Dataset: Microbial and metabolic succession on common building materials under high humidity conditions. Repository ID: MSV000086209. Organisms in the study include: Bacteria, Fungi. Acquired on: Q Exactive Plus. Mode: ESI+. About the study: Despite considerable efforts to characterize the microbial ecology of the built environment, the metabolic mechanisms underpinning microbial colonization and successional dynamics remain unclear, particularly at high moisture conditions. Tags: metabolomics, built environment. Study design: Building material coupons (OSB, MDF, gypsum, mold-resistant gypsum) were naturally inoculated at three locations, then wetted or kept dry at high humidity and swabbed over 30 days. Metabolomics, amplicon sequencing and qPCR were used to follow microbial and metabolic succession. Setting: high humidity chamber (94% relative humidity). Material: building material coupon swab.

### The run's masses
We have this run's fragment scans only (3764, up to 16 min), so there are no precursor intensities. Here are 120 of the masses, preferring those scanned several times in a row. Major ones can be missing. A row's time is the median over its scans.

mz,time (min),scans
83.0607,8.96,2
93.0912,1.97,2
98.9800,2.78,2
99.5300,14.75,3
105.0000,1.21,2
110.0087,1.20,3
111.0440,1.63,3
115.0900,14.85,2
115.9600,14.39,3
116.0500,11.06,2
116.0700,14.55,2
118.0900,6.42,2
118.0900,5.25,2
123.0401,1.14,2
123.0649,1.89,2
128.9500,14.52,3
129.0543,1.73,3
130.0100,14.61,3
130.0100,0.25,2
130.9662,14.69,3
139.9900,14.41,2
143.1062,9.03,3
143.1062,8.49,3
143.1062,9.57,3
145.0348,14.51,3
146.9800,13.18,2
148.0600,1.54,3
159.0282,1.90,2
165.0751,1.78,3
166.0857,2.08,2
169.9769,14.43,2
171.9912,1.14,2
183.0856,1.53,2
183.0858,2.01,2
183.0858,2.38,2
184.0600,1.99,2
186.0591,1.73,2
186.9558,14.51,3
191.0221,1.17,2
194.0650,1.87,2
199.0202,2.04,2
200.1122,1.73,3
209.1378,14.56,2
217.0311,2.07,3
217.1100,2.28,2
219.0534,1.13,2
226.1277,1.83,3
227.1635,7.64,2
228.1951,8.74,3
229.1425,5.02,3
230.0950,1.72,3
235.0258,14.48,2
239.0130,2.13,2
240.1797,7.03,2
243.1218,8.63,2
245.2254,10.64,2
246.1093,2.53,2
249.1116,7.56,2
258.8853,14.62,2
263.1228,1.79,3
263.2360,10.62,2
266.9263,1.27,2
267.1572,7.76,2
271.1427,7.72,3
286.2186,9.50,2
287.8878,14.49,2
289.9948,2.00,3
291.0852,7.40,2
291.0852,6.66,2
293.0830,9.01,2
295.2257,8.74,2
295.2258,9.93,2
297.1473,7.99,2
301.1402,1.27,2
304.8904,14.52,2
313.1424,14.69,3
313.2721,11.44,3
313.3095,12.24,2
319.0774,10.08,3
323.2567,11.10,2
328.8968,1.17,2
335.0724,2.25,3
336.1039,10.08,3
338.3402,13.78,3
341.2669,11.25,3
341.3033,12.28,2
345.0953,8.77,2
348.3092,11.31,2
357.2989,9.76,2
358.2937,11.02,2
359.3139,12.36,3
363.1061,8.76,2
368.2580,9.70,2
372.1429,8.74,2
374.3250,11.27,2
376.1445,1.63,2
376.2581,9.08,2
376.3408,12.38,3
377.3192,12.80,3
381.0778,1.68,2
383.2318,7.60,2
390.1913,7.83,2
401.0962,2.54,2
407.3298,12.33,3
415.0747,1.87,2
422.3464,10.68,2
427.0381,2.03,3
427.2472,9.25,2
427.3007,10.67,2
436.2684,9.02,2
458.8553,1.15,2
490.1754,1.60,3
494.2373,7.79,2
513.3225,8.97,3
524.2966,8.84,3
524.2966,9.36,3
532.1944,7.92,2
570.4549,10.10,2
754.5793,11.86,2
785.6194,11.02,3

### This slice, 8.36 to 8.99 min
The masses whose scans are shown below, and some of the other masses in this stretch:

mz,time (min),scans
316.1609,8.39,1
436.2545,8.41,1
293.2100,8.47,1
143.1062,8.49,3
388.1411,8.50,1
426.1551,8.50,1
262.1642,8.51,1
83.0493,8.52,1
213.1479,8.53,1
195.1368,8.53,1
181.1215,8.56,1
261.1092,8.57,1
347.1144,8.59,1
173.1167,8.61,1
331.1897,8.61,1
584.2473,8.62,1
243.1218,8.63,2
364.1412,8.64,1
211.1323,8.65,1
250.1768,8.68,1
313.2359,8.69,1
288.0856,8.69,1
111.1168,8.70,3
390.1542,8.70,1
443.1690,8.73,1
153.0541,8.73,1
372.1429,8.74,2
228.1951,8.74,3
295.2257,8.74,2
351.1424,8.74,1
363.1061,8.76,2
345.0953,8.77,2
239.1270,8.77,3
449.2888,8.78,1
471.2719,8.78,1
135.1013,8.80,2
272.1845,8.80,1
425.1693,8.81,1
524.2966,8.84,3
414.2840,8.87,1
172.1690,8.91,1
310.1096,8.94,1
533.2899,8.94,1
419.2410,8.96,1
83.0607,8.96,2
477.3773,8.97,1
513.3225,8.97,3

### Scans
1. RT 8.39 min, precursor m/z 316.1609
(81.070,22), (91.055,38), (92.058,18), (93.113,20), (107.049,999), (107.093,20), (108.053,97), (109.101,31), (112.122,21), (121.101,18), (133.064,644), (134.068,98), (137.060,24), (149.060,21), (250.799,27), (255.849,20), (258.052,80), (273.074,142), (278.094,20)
By mass alone: 107.049 C7H7O+. Formula: undetermined. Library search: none.

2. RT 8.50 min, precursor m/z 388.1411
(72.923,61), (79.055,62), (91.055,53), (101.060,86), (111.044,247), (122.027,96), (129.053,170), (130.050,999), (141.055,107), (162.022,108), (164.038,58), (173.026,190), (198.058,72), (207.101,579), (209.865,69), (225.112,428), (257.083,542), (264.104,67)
Likely formula C17H25NO7S ([M+H]+, ion C17H26NO7S+). (p = 0.94). Likely class: Carboxylic acids and derivatives.
Assigned peaks: 79.055 = C6H7+; 101.060 = C5H9O2+; 111.044 = C6H7O2+; 122.027 = C3H8NO2S+; 129.053 = C6H9O3+; 130.050 = C5H8NO3+; 141.055 = C7H9O3+; 162.022 = C5H8NO3S+; 164.038 = C5H10NO3S+; 173.026 = C7H9O3S+; 198.058 = C9H12NO2S+ (loss of C8H14O5); 207.101 = C12H15O3+ (loss of C5H11NO4S); 225.112 = C12H17O4+ (loss of C5H9NO3S); 257.083 = C12H17O4S+ (loss of C5H9NO3); 264.104 = C14H18NO2S+ (loss of C3H8O5)

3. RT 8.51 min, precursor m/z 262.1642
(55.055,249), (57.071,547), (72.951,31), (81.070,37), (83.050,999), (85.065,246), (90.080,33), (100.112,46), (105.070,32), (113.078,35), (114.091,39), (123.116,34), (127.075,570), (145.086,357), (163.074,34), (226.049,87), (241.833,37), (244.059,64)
Best ion formula, uncertain: C12H24NO5+. (p = 0.77).
Assigned peaks: 55.055 = C4H7+; 57.071 = C4H9+; 83.050 = C5H7O+ (loss of C7H17NO4); 85.065 = C5H9O+ (loss of C7H15NO4); 100.112 = C6H14N+ (loss of C6H10O5); 127.075 = C7H11O2+ (loss of C5H13NO3); 145.086 = C7H13O3+ (loss of C5H11NO2)

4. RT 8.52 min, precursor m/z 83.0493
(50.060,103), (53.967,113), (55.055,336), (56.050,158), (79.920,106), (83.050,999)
Ion formula C5H7O+; adduct and structure open. This ion alone may not settle the call.

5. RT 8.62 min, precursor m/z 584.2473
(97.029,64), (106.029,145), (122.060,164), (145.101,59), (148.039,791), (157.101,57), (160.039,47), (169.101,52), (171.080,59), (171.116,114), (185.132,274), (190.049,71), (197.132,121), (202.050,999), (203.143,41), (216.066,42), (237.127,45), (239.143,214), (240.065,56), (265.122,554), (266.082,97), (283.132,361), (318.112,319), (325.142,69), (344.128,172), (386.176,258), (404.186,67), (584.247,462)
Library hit: Pyripyropene A; C31H37NO10; [M+H]+; CC(=O)OCC1(C)C(OC(C)=O)CCC2(C)C1CC(OC(C)=O)C1(C)Oc3cc(-c4cccnc4)oc(=O)c3C(O)C21.
Assigned peaks: 106.029 = C6H4NO+; 122.060 = C7H8NO+; 145.101 = C11H13+; 148.039 = C8H6NO2+; 157.101 = C12H13+; 160.039 = C9H6NO2+; 169.101 = C13H13+; 171.080 = C12H11O+; 171.116 = C13H15+; 185.132 = C14H17+; 190.049 = C10H8NO3+; 197.132 = C15H17+; 202.050 = C11H8NO3+; 203.143 = C14H19O+; 216.066 = C12H10NO3+; 237.127 = C17H17O+; 239.143 = C17H19O+; 240.065 = C14H10NO3+; 265.122 = C18H17O2+; 266.082 = C16H12NO3+; 283.132 = C18H19O3+; 318.112 = C20H16NO3+; 325.142 = C20H21O4+; 344.128 = C22H18NO3+; 386.176 = C25H24NO3+ (loss of C6H14O7); 404.186 = C25H26NO4+ (loss of C6H12O6); 584.247 = C31H38NO10+ precursor

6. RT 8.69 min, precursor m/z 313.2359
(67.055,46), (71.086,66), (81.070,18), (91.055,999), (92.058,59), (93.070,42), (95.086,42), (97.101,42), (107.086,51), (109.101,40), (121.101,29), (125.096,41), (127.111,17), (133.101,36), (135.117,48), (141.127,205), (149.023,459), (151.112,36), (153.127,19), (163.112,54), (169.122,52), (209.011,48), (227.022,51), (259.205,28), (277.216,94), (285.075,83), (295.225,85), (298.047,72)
Ion formula C18H33O4+; adduct and structure open. (p = 1.00).
Assigned peaks: 67.055 = C5H7+; 71.086 = C5H11+; 91.055 = C7H7+; 93.070 = C7H9+; 95.086 = C7H11+; 97.101 = C7H13+; 107.086 = C8H11+; 109.101 = C8H13+; 125.096 = C8H13O+ (loss of C10H20O3); 135.117 = C10H15+ (loss of C8H18O4); 141.127 = C9H17O+ (loss of C9H16O3); 163.112 = C11H15O+; 169.122 = C10H17O2+ (loss of C8H16O2); 277.216 = C18H29O2+ (loss of 2 H2O); 295.225 = C18H31O3+ (loss of H2O)

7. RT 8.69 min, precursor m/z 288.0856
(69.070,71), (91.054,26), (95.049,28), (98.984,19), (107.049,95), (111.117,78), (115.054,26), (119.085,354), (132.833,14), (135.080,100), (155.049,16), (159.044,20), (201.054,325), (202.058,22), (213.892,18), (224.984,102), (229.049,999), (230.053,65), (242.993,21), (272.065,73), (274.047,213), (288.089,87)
Likely formula C15H10O5 ([M+NH4]+, ion C15H14NO5+). (p = 0.95).
Assigned peaks: 69.070 = C5H9+; 107.049 = C7H7O+ (loss of C8H7NO4); 119.085 = C9H11+ (loss of C6H3NO5); 135.080 = C9H11O+ (loss of C6H3NO4); 201.054 = C12H9O3+ (loss of C3H5NO2); 229.049 = C13H9O4+ (loss of C2H5NO); 288.089 = C15H14NO5+ precursor

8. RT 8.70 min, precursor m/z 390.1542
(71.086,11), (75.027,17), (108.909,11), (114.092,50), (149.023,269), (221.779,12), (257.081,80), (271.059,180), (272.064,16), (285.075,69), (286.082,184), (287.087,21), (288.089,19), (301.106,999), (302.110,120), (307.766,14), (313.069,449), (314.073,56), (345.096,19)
Ion formula C20H24NO7+; adduct and structure open. (p = 0.97).
Assigned peaks: 149.023 = C8H5O3+; 257.081 = C15H13O4+ (loss of C5H11NO3); 271.059 = C15H11O5+ (loss of C5H13NO2); 285.075 = C16H13O5+ (loss of C4H11NO2); 286.082 = C16H14O5+•; 301.106 = C17H17O5+ (loss of C3H7NO2); 313.069 = C17H13O6+

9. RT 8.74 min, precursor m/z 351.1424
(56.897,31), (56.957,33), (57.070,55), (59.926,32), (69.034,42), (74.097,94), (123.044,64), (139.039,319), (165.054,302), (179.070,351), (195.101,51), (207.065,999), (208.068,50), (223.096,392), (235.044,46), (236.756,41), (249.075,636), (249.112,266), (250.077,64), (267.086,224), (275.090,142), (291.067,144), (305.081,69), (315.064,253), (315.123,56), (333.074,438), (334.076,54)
Best ion formula, uncertain: C18H23O7+. (p = 0.55).
Assigned peaks: 57.070 = C4H9+; 69.034 = C4H5O+; 123.044 = C7H7O2+; 139.039 = C7H7O3+; 165.054 = C9H9O3+ (loss of C9H14O4); 179.070 = C10H11O3+ (loss of C8H12O4); 195.101 = C11H15O3+ (loss of C7H8O4); 207.065 = C11H11O4+ (loss of C7H12O3); 223.096 = C12H15O4+ (loss of C6H8O3); 249.075 = C13H13O5+ (loss of C5H10O2); 249.112 = C14H17O4+ (loss of C4H6O3); 267.086 = C13H15O6+ (loss of C5H8O); 275.090 = C15H15O5+ (loss of C3H8O2); 315.123 = C18H19O5+ (loss of 2 H2O)

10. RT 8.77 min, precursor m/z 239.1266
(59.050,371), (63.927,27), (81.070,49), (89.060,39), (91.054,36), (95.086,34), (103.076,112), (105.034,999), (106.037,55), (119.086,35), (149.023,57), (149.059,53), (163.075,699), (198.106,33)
Likely formula C13H18O4 ([M+H]+, ion C13H19O4+). (p = 0.99).
Assigned peaks: 59.050 = C3H7O+ (loss of C10H12O3); 81.070 = C6H9+ (loss of C7H10O4); 103.076 = C5H11O2+ (loss of C8H8O2); 105.034 = C7H5O+ (loss of C6H14O3); 149.059 = C9H9O2+ (loss of C4H10O2); 163.075 = C10H11O2+ (loss of C3H8O2)
Candidates for C13H18O4 [M+H]+, with the chance of each: 2-[2-(2-methoxyethoxy)ethoxy]-1-phenylethanone, COCCOCCOCC(=O)c1ccccc1, p=14%; 1-(2-hydroxypropoxy)propan-2-yl benzoate, CC(O)COCC(C)OC(=O)c1ccccc1, p=9%; other, p=77%

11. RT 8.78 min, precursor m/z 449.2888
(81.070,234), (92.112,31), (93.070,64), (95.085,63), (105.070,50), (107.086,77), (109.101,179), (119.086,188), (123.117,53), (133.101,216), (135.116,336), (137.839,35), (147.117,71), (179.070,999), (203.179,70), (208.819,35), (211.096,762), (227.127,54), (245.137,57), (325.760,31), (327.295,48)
[M+H]+ of C26H40O6; best candidate, uncertain: COC(=O)C1=C(C)C(C)(CC=C(C)CCC=C(C)CCC(O)C(C)(C)O)C(O)=C(C)C1=O. (p = 0.63). Likely class: Prenol lipids.
Assigned peaks: 81.070 = C6H9+; 93.070 = C7H9+; 95.085 = C7H11+; 105.070 = C8H9+; 107.086 = C8H11+; 109.101 = C8H13+; 119.086 = C9H11+; 123.117 = C9H15+; 133.101 = C10H13+; 135.116 = C10H15+; 147.117 = C11H15+; 179.070 = C10H11O3+; 203.179 = C15H23+; 211.096 = C11H15O4+; 227.127 = C12H19O4+; 245.137 = C12H21O5+
Candidates for C26H40O6 [M+H]+, with the chance of each: COC(=O)C1=C(C)C(C)(CC=C(C)CCC=C(C)CCC(O)C(C)(C)O)C(O)=C(C)C1=O, p=63%; COC(=O)C1=C(C)C(C)(CC=C(C)CCC2C(C)(O)CCC(O)C2(C)C)C(=O)C(C)=C1O, p=7%; other, p=30%

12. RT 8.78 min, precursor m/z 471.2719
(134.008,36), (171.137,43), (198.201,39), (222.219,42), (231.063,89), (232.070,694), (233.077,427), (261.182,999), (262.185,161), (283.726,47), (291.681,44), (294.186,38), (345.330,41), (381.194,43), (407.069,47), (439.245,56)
Appears at about the same time as scan 11, and together they fit one molecule, C26H40O6, as [M+H]+ there and [M+Na]+ here. The ion is then C26H40NaO6+.
Assigned peaks: 171.137 = C10H19O2+; 231.063 = C11H12NaO4+; 232.070 = C11H13NaO4+•; 233.077 = C11H14NaO4+; 261.182 = C15H26NaO2+; 439.245 = C25H36NaO5+ (loss of CH4O)

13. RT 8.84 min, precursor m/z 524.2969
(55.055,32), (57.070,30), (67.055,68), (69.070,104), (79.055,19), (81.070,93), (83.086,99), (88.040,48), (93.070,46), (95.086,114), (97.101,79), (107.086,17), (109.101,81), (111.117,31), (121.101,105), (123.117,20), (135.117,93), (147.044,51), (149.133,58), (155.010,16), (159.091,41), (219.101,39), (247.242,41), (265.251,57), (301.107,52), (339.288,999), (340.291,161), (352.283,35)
Ion formula C24H47NO9P+; adduct and structure open. (p = 1.00). Likely class: Glycerophospholipids.
Assigned peaks: 67.055 = C5H7+; 69.070 = C5H9+; 81.070 = C6H9+; 83.086 = C6H11+; 88.040 = C3H6NO2+; 93.070 = C7H9+; 95.086 = C7H11+; 97.101 = C7H13+; 109.101 = C8H13+; 121.101 = C9H13+; 135.117 = C10H15+; 147.044 = C9H7O2+; 149.133 = C11H17+; 247.242 = C18H31+; 265.251 = C18H33O+; 339.288 = C21H39O3+ (loss of C3H8NO6P)

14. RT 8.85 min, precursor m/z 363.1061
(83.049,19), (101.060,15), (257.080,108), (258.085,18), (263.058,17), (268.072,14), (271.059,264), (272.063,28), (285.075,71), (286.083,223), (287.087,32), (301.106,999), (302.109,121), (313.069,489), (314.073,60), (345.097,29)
Likely formula C18H18O8 ([M+H]+, ion C18H19O8+). (p = 1.00). Likely class: Benzene and substituted derivatives.
Assigned peaks: 257.080 = C15H13O4+ (loss of C3H6O4); 271.059 = C15H11O5+ (loss of C3H8O3); 285.075 = C16H13O5+ (loss of C2H6O3); 286.083 = C16H14O5+•; 301.106 = C17H17O5+ (loss of CH2O3); 313.069 = C17H13O6+
Candidates for C18H18O8 [M+H]+, with the chance of each: COC(=O)c1cc(OC)cc(OC)c1Oc1cc(C)cc(O)c1C(=O)O (in silico), p=6%; 8'-O-methylasterric acid, COC(=O)c1cc(O)cc(OC)c1Oc1cc(C)cc(OC)c1C(=O)O, p=5%; other, p=89%

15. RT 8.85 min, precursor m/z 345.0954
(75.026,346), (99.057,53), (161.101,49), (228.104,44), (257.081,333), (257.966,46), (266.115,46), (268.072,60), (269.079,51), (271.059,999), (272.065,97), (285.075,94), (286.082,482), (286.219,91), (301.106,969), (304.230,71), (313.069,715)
Elutes with scan 14, and together they fit one molecule, C18H18O8, as [M+H]+ there and [M+H-H2O]+ here. Going by this scan only: [M+H]+ of Trypacidin (C18H16O7); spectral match. COC(=O)C1=CC(=O)C=C(OC)C12Oc1cc(C)cc(OC)c1C2=O.
Assigned peaks: 257.081 = C15H13O4+ (loss of C3H4O3); 269.079 = C16H13O4+ (loss of C2H4O3); 271.059 = C15H11O5+ (loss of C3H6O2); 285.075 = C16H13O5+ (loss of C2H4O2); 286.082 = C16H14O5+•; 301.106 = C17H17O5+ (loss of CO2); 313.069 = C17H13O6+ (loss of CH4O)

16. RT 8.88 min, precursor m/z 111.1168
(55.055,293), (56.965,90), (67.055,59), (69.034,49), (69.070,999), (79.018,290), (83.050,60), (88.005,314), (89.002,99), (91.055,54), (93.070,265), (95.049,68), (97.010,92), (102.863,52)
Ion formula C8H15+; adduct and structure open. (p = 1.00).
Assigned peaks: 55.055 = C4H7+ (loss of C4H8); 67.055 = C5H7+ (loss of C3H8); 69.070 = C5H9+ (loss of C3H6)

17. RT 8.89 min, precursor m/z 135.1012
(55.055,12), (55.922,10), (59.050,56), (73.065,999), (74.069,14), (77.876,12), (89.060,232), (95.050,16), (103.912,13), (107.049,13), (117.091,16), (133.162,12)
Ion formula C6H15O3+; adduct and structure open. (p = 1.00).
Assigned peaks: 59.050 = C3H7O+ (loss of C3H8O2); 73.065 = C4H9O+ (loss of C2H6O2); 89.060 = C4H9O2+ (loss of C2H6O)

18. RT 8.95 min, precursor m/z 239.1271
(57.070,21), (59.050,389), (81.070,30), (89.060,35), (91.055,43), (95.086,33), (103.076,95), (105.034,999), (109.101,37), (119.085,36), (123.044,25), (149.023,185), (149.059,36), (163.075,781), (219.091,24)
Likely formula C13H18O4 ([M+H]+, ion C13H19O4+). (p = 0.99).
Assigned peaks: 59.050 = C3H7O+ (loss of C10H12O3); 91.055 = C7H7+ (loss of C6H12O4); 103.076 = C5H11O2+ (loss of C8H8O2); 105.034 = C7H5O+ (loss of C6H14O3); 163.075 = C10H11O2+ (loss of C3H8O2)
Candidates for C13H18O4 [M+H]+, with the chance of each: 2-[2-(2-methoxyethoxy)ethoxy]-1-phenylethanone, COCCOCCOCC(=O)c1ccccc1, p=14%; 1-(2-hydroxypropoxy)propan-2-yl benzoate, CC(O)COCC(C)OC(=O)c1ccccc1, p=9%; other, p=77%

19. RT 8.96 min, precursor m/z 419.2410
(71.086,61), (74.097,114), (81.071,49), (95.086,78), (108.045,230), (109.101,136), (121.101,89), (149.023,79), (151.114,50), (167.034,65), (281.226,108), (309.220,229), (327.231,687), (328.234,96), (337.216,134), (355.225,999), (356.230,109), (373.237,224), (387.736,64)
Likely formula C24H34O6 ([M+H]+, ion C24H35O6+). (p = 0.96). Likely class: Prenol lipids.
Assigned peaks: 71.086 = C5H11+; 81.071 = C6H9+; 95.086 = C7H11+; 109.101 = C8H13+; 121.101 = C9H13+; 149.023 = C8H5O3+; 167.034 = C8H7O4+; 281.226 = C21H29+ (loss of C3H6O6); 309.220 = C22H29O+ (loss of C2H6O5); 327.231 = C22H31O2+ (loss of C2H4O4); 337.216 = C23H29O2+; 355.225 = C23H31O3+ (loss of CH2O2 + H2O); 373.237 = C23H33O4+ (loss of CH2O2)
Candidates for C24H34O6 [M+H]+, with the chance of each: CC(C)C1=CC23CCC4C(C)(C(=O)O)CCCC4(C)C2CC1C(C(=O)O)C3C(=O)O, p=45%; CC(C)C1=CC23CCC4C(C)(C(=O)O)CCCC4(C)C2CC1C(OC=O)C3C(=O)O, p=11%; O=C(O)C1(CCCCCc2cc(O)c(O)cc2CCCCCC2(C(=O)O)CC2)CC1, p=4%; other, p=40%

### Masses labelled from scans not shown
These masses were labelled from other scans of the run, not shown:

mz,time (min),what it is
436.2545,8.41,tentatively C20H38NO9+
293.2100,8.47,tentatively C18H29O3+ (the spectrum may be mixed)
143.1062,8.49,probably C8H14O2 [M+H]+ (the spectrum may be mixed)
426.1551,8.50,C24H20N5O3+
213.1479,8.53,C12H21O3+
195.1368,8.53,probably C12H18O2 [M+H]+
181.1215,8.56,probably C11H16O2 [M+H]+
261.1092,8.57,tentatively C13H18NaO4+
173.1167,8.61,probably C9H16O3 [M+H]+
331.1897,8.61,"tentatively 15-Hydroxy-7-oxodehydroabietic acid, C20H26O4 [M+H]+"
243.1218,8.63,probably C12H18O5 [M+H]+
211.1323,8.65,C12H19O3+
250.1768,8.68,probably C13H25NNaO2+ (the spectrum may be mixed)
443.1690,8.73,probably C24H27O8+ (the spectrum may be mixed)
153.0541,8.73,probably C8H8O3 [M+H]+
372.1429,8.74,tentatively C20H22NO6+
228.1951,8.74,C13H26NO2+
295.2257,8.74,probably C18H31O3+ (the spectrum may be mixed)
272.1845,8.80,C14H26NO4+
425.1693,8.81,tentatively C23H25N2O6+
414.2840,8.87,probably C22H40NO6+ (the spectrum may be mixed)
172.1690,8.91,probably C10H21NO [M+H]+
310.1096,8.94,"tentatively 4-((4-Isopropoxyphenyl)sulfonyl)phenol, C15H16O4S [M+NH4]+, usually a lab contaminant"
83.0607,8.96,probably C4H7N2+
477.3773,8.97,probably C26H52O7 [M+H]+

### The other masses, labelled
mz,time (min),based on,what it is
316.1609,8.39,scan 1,unassigned
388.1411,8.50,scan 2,probably C17H25NO7S [M+H]+
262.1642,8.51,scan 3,tentatively C12H24NO5+
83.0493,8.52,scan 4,probably C5H7O+
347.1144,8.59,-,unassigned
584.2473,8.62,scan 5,"putatively Pyripyropene A, C31H37NO10 [M+H]+"
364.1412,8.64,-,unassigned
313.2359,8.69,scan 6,C18H33O4+
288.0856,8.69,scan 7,probably C15H10O5 [M+NH4]+
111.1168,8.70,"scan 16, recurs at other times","C8H15+ (perhaps background, or a peak's tail)"
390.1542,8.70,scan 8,C20H24NO7+
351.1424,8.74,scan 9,tentatively C18H23O7+
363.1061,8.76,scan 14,probably C18H18O8 [M+H]+
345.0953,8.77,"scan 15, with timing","putatively Trypacidin, C18H16O7 [M+H]+, though it may just be [M+H-H2O]+ of the molecule that gives 363.1061 (C18H18O8)"
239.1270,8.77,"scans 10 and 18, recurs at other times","probably C13H18O4 [M+H]+ (perhaps background, or a peak's tail)"
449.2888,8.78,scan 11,"tentatively COC(=O)C1=C(C)C(C)(CC=C(C)CCC=C(C)CCC(O)C(C)(C)O)C(O)=C(C)C1=O, C26H40O6 [M+H]+"
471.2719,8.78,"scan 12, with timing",probably [M+Na]+ of the molecule that gives 449.2888 (C26H40O6)
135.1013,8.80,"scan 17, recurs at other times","C6H15O3+ (perhaps background, or a peak's tail)"
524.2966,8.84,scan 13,C24H47NO9P+
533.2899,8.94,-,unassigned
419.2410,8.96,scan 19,probably C24H34O6 [M+H]+
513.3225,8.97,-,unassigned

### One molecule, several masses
- At 8.78 min, 2 masses probably come from one molecule, tentatively COC(=O)C1=C(C)C(C)(CC=C(C)CCC=C(C)CCC(O)C(C)(C)O)C(O)=C(C)C1=O (C26H40O6): 449.2888 [M+H]+ and 471.2719 [M+Na]+.